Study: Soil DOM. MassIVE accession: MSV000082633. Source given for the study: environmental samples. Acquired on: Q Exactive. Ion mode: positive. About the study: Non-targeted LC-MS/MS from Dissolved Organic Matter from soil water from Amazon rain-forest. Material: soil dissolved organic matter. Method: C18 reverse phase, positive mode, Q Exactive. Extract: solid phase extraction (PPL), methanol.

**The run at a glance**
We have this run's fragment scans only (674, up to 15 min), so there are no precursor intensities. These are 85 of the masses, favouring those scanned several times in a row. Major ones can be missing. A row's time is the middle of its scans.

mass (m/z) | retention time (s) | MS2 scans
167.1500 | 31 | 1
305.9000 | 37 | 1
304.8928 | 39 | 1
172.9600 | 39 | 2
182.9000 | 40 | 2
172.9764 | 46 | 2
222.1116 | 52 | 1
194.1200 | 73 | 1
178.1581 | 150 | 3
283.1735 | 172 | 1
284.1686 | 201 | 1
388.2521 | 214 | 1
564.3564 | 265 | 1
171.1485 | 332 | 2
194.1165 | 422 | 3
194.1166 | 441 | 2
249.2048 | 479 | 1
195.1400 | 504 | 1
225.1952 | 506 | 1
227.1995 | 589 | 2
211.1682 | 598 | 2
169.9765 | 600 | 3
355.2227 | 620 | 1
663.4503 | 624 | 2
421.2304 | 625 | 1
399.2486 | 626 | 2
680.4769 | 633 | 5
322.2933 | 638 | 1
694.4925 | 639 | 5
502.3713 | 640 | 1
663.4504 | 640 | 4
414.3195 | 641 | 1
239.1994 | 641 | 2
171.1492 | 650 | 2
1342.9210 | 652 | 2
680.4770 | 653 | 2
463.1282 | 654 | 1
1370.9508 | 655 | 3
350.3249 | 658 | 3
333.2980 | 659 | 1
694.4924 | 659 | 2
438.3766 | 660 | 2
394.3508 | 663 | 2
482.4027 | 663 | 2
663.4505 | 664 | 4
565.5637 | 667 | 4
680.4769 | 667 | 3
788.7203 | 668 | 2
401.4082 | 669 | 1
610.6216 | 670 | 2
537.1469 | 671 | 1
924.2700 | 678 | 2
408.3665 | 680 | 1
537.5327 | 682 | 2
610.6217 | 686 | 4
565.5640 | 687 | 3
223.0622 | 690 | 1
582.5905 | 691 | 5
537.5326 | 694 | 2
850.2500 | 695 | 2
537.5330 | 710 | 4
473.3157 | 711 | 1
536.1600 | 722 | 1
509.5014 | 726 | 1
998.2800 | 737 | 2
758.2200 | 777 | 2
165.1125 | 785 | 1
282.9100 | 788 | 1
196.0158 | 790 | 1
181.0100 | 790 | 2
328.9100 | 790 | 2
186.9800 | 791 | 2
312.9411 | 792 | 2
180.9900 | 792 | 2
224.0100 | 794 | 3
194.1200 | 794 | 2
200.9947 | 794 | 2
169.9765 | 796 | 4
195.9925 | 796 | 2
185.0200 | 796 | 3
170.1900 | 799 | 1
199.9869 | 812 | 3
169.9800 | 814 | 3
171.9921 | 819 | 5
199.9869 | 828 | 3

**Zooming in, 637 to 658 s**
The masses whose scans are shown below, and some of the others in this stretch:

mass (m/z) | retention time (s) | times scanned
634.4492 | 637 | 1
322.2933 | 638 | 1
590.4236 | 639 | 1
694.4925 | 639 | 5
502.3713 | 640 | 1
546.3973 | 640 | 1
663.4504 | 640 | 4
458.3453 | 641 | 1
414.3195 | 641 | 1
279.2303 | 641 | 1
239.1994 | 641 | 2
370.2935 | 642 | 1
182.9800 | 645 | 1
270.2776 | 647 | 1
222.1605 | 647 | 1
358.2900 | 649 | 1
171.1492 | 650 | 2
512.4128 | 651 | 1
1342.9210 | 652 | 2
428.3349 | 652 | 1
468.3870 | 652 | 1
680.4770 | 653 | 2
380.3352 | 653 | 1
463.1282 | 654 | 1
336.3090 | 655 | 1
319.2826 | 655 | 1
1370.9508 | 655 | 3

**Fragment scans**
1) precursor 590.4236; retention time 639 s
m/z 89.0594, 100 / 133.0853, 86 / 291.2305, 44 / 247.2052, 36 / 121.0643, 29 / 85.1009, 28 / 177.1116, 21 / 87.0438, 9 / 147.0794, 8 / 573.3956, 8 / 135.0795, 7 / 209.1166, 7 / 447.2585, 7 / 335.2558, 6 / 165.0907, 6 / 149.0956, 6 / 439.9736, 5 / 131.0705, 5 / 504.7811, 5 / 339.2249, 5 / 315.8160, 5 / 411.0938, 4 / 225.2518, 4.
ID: [M+NH4]+ of C31H56O9; a weak lead is CCCCCCCCCc1ccc(OCCOCCOCCOCCOCCOCCOCCOCCO)cc1 or something close to it.
Annotated peaks:
- 85.1009 C6H13+
- 87.0438 C4H7O2+
- 121.0643 C8H9O+
- 131.0705 C6H11O3+
- 135.0795 C9H11O+
- 147.0794 C10H11O+
- 149.0956 C10H13O+
- 165.0907 C10H13O2+
- 209.1166 C12H17O3+
- 247.2052 C17H27O+
- 291.2305 C19H31O2+
- 447.2585 C22H39O9+
- 573.3956 C31H57O9+
Structure candidates for C31H56O9 [M+NH4]+, most likely first:
- CCCCCCCCCc1ccc(OCCOCCOCCOCCOCCOCCOCCOCCO)cc1, p=0.30
- CCCCCCC(C)(C)c1ccc(OCCOCCOCCOCCOCCOCCOCCOCCO)cc1, p=0.20
- something else, p=0.50

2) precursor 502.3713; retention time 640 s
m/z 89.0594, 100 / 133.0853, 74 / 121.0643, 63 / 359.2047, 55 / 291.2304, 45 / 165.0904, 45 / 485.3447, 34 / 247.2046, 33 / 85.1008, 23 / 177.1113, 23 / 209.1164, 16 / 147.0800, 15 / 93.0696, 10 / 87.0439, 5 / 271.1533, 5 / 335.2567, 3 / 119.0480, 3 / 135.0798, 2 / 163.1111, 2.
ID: C27H52NO7+; most likely C27H48O7 as [M+NH4]+. No structure assigned.
Annotated peaks:
- 85.1008 C6H13+
- 87.0439 C4H7O2+
- 93.0696 C7H9+
- 121.0643 C8H9O+
- 147.0800 C10H11O+
- 165.0904 C10H13O2+
- 209.1164 C12H17O3+
- 247.2046 C17H27O+
- 271.1533 C14H23O5+
- 359.2047 C18H31O7+
- 485.3447 C27H49O7+
Structure candidates for C27H48O7 [M+NH4]+, most likely first:
- CCCCCCC(C)(C)c1ccc(OCCOCCOCCOCCOCCOCCO)cc1, p=0.21
- CCCCCCCCCc1ccc(OCCOCCOCCOCCOCCOCCO)cc1, p=0.14
- something else, p=0.65

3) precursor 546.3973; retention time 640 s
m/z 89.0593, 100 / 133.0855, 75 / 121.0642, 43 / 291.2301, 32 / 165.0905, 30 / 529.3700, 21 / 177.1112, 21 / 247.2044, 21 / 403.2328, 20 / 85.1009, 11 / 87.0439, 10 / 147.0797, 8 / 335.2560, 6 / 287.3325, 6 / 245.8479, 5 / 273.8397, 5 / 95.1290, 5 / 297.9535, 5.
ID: [M+NH4]+ of C29H52O8; a weak lead is CCCCCCCCCc1ccc(OCCOCCOCCOCCOCCOCCOCCO)cc1 or something close to it.
Annotated peaks:
- 85.1009 C6H13+
- 87.0439 C4H7O2+
- 121.0642 C8H9O+
- 147.0797 C10H11O+
- 165.0905 C10H13O2+
- 247.2044 C17H27O+
- 291.2301 C19H31O2+
- 529.3700 C29H53O8+
Structure candidates for C29H52O8 [M+NH4]+, most likely first:
- CCCCCCCCCc1ccc(OCCOCCOCCOCCOCCOCCOCCO)cc1, p=0.22
- CCCCCCC(C)(C)c1ccc(OCCOCCOCCOCCOCCOCCOCCO)cc1, p=0.18
- something else, p=0.60

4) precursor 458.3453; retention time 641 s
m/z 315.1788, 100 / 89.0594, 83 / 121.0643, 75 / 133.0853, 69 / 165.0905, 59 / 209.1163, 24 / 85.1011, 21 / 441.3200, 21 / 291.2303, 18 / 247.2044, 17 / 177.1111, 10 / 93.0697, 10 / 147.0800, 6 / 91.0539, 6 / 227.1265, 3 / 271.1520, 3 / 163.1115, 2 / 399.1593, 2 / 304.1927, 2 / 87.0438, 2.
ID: C25H48NO6+; most likely C25H44O6 as [M+NH4]+. No structure assigned.
Annotated peaks:
- 85.1011 C6H13+
- 91.0539 C7H7+
- 93.0697 C7H9+
- 121.0643 C8H9O+
- 147.0800 C10H11O+
- 165.0905 C10H13O2+
- 209.1163 C12H17O3+
- 247.2044 C17H27O+
- 315.1788 C16H27O6+
- 441.3200 C25H45O6+
Structure candidates for C25H44O6 [M+NH4]+, most likely first:
- CCCCCCC(C)(C)c1ccc(OCCOCCOCCOCCOCCO)cc1, p=0.28
- CCCCCCCCCc1ccc(OCCOCCOCCOCCOCCO)cc1, p=0.14
- something else, p=0.58

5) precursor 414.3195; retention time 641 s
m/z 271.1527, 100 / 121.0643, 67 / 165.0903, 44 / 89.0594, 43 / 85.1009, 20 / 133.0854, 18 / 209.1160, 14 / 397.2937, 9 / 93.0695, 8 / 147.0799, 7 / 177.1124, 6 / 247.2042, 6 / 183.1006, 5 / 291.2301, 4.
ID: C23H44NO5+; most likely C23H40O5 as [M+NH4]+. No structure assigned.
Annotated peaks:
- 85.1009 C6H13+
- 93.0695 C7H9+
- 121.0643 C8H9O+
- 147.0799 C10H11O+
- 165.0903 C10H13O2+
- 183.1006 C10H15O3+
- 209.1160 C12H17O3+
- 271.1527 C14H23O5+
- 397.2937 C23H41O5+

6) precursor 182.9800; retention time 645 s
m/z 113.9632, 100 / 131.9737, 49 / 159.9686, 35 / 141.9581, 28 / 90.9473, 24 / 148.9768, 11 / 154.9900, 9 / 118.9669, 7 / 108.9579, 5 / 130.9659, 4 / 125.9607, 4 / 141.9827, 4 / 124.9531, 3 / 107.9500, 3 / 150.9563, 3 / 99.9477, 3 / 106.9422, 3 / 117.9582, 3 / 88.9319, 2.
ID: Reads as inorganic or metal-containing ion.

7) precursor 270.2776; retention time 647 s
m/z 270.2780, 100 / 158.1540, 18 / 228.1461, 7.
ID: Ion formula C17H36NO+; adduct and structure open. This scan alone may not settle the call.
Annotated peaks:
- 158.1540 C9H20NO+
- 270.2780 C17H36NO+ precursor
Structure candidates for C17H35NO [M+H]+, most likely first:
- Capsi-amide, CC(=O)NCCCCCCCCCCCCC(C)C, p=0.09
- N-dodecylpentanamide, CCCCCCCCCCCCNC(=O)CCCC, p=0.06
- N-octylnonanamide, CCCCCCCCNC(=O)CCCCCCCC, p=0.03
- something else, p=0.82

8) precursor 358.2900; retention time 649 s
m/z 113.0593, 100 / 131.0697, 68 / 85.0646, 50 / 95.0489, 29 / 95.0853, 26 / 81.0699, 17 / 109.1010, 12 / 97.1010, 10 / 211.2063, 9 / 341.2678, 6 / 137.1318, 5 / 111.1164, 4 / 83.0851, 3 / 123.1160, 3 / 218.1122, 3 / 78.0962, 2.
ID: No formula scored well. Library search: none.

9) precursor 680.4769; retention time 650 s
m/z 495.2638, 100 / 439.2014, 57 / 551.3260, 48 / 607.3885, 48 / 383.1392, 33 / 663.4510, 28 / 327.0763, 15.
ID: Likely Tris(2,4-di-tert-butylphenyl)phosphate, CC(C)(C)c1ccc(OP(=O)(Oc2ccc(C(C)(C)C)cc2C(C)(C)C)Oc2ccc(C(C)(C)C)cc2C(C)(C)C)c(C(C)(C)C)c1 (C42H63O4P, [M+NH4]+). Likely class: Organic phosphoric acids and derivatives.
Annotated peaks:
- 327.0763 C18H16O4P+
- 383.1392 C22H24O4P+
- 439.2014 C26H32O4P+
- 495.2638 C30H40O4P+
- 551.3260 C34H48O4P+
- 607.3885 C38H56O4P+
- 663.4510 C42H64O4P+
Structure candidates for C42H63O4P [M+NH4]+, most likely first:
- Tris(2,4-di-tert-butylphenyl)phosphate, CC(C)(C)c1ccc(OP(=O)(Oc2ccc(C(C)(C)C)cc2C(C)(C)C)Oc2ccc(C(C)(C)C)cc2C(C)(C)C)c(C(C)(C)C)c1, p=0.74
- something else, p=0.26

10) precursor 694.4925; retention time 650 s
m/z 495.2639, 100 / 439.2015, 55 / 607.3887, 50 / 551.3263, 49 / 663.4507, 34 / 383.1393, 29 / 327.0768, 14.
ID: Mass differences fit CH5N to 663.4507. Formula candidates: C43H69NO4P+, score 0.19. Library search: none.

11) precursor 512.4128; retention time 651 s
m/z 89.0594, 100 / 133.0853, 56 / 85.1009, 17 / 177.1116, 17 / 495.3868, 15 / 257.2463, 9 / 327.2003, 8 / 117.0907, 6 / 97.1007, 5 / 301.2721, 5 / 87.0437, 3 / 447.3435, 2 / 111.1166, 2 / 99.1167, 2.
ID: [M+NH4]+ of C26H54O8; probably Dodecylheptaglycol, CCCCCCCCCCCCOCCOCCOCCOCCOCCOCCOCCO or a near isomer.
Annotated peaks:
- 85.1009 C6H13+
- 89.0594 C4H9O2+
- 97.1007 C7H13+
- 117.0907 C6H13O2+
- 133.0853 C6H13O3+
- 177.1116 C8H17O4+
- 257.2463 C16H33O2+
- 327.2003 C14H31O8+
- 495.3868 C26H55O8+

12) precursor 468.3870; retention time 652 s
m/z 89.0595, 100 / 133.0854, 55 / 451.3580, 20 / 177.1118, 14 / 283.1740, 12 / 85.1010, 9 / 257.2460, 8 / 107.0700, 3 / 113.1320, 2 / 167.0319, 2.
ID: C24H54NO7+; most likely C24H50O7 as [M+NH4]+. No structure assigned.
Annotated peaks:
- 85.1010 C6H13+
- 257.2460 C16H33O2+
- 283.1740 C12H27O7+
Structure candidates for C24H50O7 [M+NH4]+, most likely first:
- Hexaethylene glycol monododecyl ether, CCCCCCCCCCCCOCCOCCOCCOCCOCCOCCO, p=0.38
- CCCCCCCCCCC(C)OCCOCCOCCOCCOCCOCCO (in silico), p=0.05
- something else, p=0.57

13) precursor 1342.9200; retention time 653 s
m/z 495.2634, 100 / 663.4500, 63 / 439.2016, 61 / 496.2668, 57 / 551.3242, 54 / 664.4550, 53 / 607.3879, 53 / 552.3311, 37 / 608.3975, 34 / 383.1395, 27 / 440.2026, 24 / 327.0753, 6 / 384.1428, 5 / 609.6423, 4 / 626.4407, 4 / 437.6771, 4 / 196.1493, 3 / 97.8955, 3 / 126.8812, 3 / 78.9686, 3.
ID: Appears at about the same time as scan 9, and the two masses fit one molecule, C42H63O4P, as [M+NH4]+ there and [2M+NH4]+ here. That would make the ion C84H130NO8P2+.

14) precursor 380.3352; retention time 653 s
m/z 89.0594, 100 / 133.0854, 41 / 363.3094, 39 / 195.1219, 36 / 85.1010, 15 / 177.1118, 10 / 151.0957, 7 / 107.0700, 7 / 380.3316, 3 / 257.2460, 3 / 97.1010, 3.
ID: [M+NH4]+ of C20H42O5; probably 3,6,9,12-Tetraoxatetracosan-1-ol, CCCCCCCCCCCCOCCOCCOCCOCCO or a near isomer. Likely class: Organooxygen compounds.
Annotated peaks:
- 85.1010 C6H13+
- 107.0700 C4H11O3+
- 151.0957 C6H15O4+
- 195.1219 C8H19O5+
- 363.3094 C20H43O5+
- 380.3316 C20H46NO5+ precursor

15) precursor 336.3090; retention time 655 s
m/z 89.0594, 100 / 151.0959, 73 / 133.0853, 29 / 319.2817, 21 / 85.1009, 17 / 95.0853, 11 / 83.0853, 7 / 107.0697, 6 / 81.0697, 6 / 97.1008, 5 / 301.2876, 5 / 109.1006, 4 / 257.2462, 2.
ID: [M+NH4]+ of C18H38O4; probably Triethylene Glycol Monododecyl Ether, CCCCCCCCCCCCOCCOCCOCCO or a near isomer. Likely class: Organooxygen compounds.
Annotated peaks:
- 81.0697 C6H9+
- 83.0853 C6H11+
- 85.1009 C6H13+
- 95.0853 C7H11+
- 97.1008 C7H13+
- 107.0697 C4H11O3+
- 151.0959 C6H15O4+

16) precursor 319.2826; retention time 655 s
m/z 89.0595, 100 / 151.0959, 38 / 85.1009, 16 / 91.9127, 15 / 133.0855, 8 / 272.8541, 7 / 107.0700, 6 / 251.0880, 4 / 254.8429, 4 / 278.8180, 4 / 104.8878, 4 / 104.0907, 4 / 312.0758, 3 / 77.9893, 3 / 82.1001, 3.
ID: Elutes with scan 15, and together they fit one molecule, C18H38O4, as [M+NH4]+ there and [M+H]+ here. [M+H]+ of C18H38O4; probably Triethylene Glycol Monododecyl Ether, CCCCCCCCCCCCOCCOCCOCCO or a near isomer.
Annotated peaks:
- 85.1009 C6H13+
- 107.0700 C4H11O3+
- 151.0959 C6H15O4+

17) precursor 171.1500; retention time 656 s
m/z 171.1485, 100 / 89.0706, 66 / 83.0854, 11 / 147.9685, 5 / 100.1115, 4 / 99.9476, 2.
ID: No formula scored well. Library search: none.

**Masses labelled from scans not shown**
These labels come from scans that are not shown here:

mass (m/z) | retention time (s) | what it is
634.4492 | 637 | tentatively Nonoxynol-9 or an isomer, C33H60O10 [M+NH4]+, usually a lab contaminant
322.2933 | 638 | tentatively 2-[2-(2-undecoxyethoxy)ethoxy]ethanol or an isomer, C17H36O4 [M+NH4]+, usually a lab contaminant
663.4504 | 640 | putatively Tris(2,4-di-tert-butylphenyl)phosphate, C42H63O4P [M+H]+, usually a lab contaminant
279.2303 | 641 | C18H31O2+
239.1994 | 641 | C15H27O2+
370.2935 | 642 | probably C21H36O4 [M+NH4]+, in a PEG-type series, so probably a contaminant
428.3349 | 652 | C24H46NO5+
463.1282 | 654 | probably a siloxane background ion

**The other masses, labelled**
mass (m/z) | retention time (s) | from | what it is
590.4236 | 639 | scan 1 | tentatively CCCCCCCCCc1ccc(OCCOCCOCCOCCOCCOCCOCCOCCO)cc1 or an isomer, C31H56O9 [M+NH4]+, usually a lab contaminant
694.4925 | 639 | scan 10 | not assigned
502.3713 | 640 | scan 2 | probably C27H48O7 [M+NH4]+, in a PEG-type series, so probably a contaminant
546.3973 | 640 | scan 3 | tentatively CCCCCCCCCc1ccc(OCCOCCOCCOCCOCCOCCOCCO)cc1 or an isomer, C29H52O8 [M+NH4]+, usually a lab contaminant
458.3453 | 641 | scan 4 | probably C25H44O6 [M+NH4]+, in a PEG-type series, so probably a contaminant
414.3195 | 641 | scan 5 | probably C23H40O5 [M+NH4]+, in a PEG-type series, so probably a contaminant
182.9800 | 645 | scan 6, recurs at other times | probably an inorganic or metal-containing ion (perhaps background, or a peak's tail)
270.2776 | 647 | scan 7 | probably C17H36NO+
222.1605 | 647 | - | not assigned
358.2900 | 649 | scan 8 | not assigned
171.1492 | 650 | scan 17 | not assigned
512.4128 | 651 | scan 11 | likely Dodecylheptaglycol or an isomer, C26H54O8 [M+NH4]+, usually a lab contaminant
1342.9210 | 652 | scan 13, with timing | probably [2M+NH4]+ of the molecule that gives 680.4770 (likely Tris(2,4-di-tert-butylphenyl)phosphate), usually a lab contaminant
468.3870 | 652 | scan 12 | probably C24H50O7 [M+NH4]+
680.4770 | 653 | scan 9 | likely Tris(2,4-di-tert-butylphenyl)phosphate, C42H63O4P [M+NH4]+, usually a lab contaminant
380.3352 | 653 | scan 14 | likely 3,6,9,12-Tetraoxatetracosan-1-ol or an isomer, C20H42O5 [M+NH4]+, usually a lab contaminant
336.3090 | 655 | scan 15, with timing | probably [M+NH4]+ of the molecule that gives 319.2826 (likely Triethylene Glycol Monododecyl Ether or an isomer), usually a lab contaminant
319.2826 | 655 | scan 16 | likely Triethylene Glycol Monododecyl Ether or an isomer, C18H38O4 [M+H]+, usually a lab contaminant
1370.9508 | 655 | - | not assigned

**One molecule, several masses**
- At 653 s, 2 masses probably come from one molecule, likely Tris(2,4-di-tert-butylphenyl)phosphate (C42H63O4P), usually a lab contaminant: 680.4770 [M+NH4]+ and 1342.9210 [2M+NH4]+.
- At 655 s, 2 masses probably come from one molecule, likely Triethylene Glycol Monododecyl Ether or an isomer (C18H38O4), usually a lab contaminant: 319.2826 [M+H]+ and 336.3090 [M+NH4]+.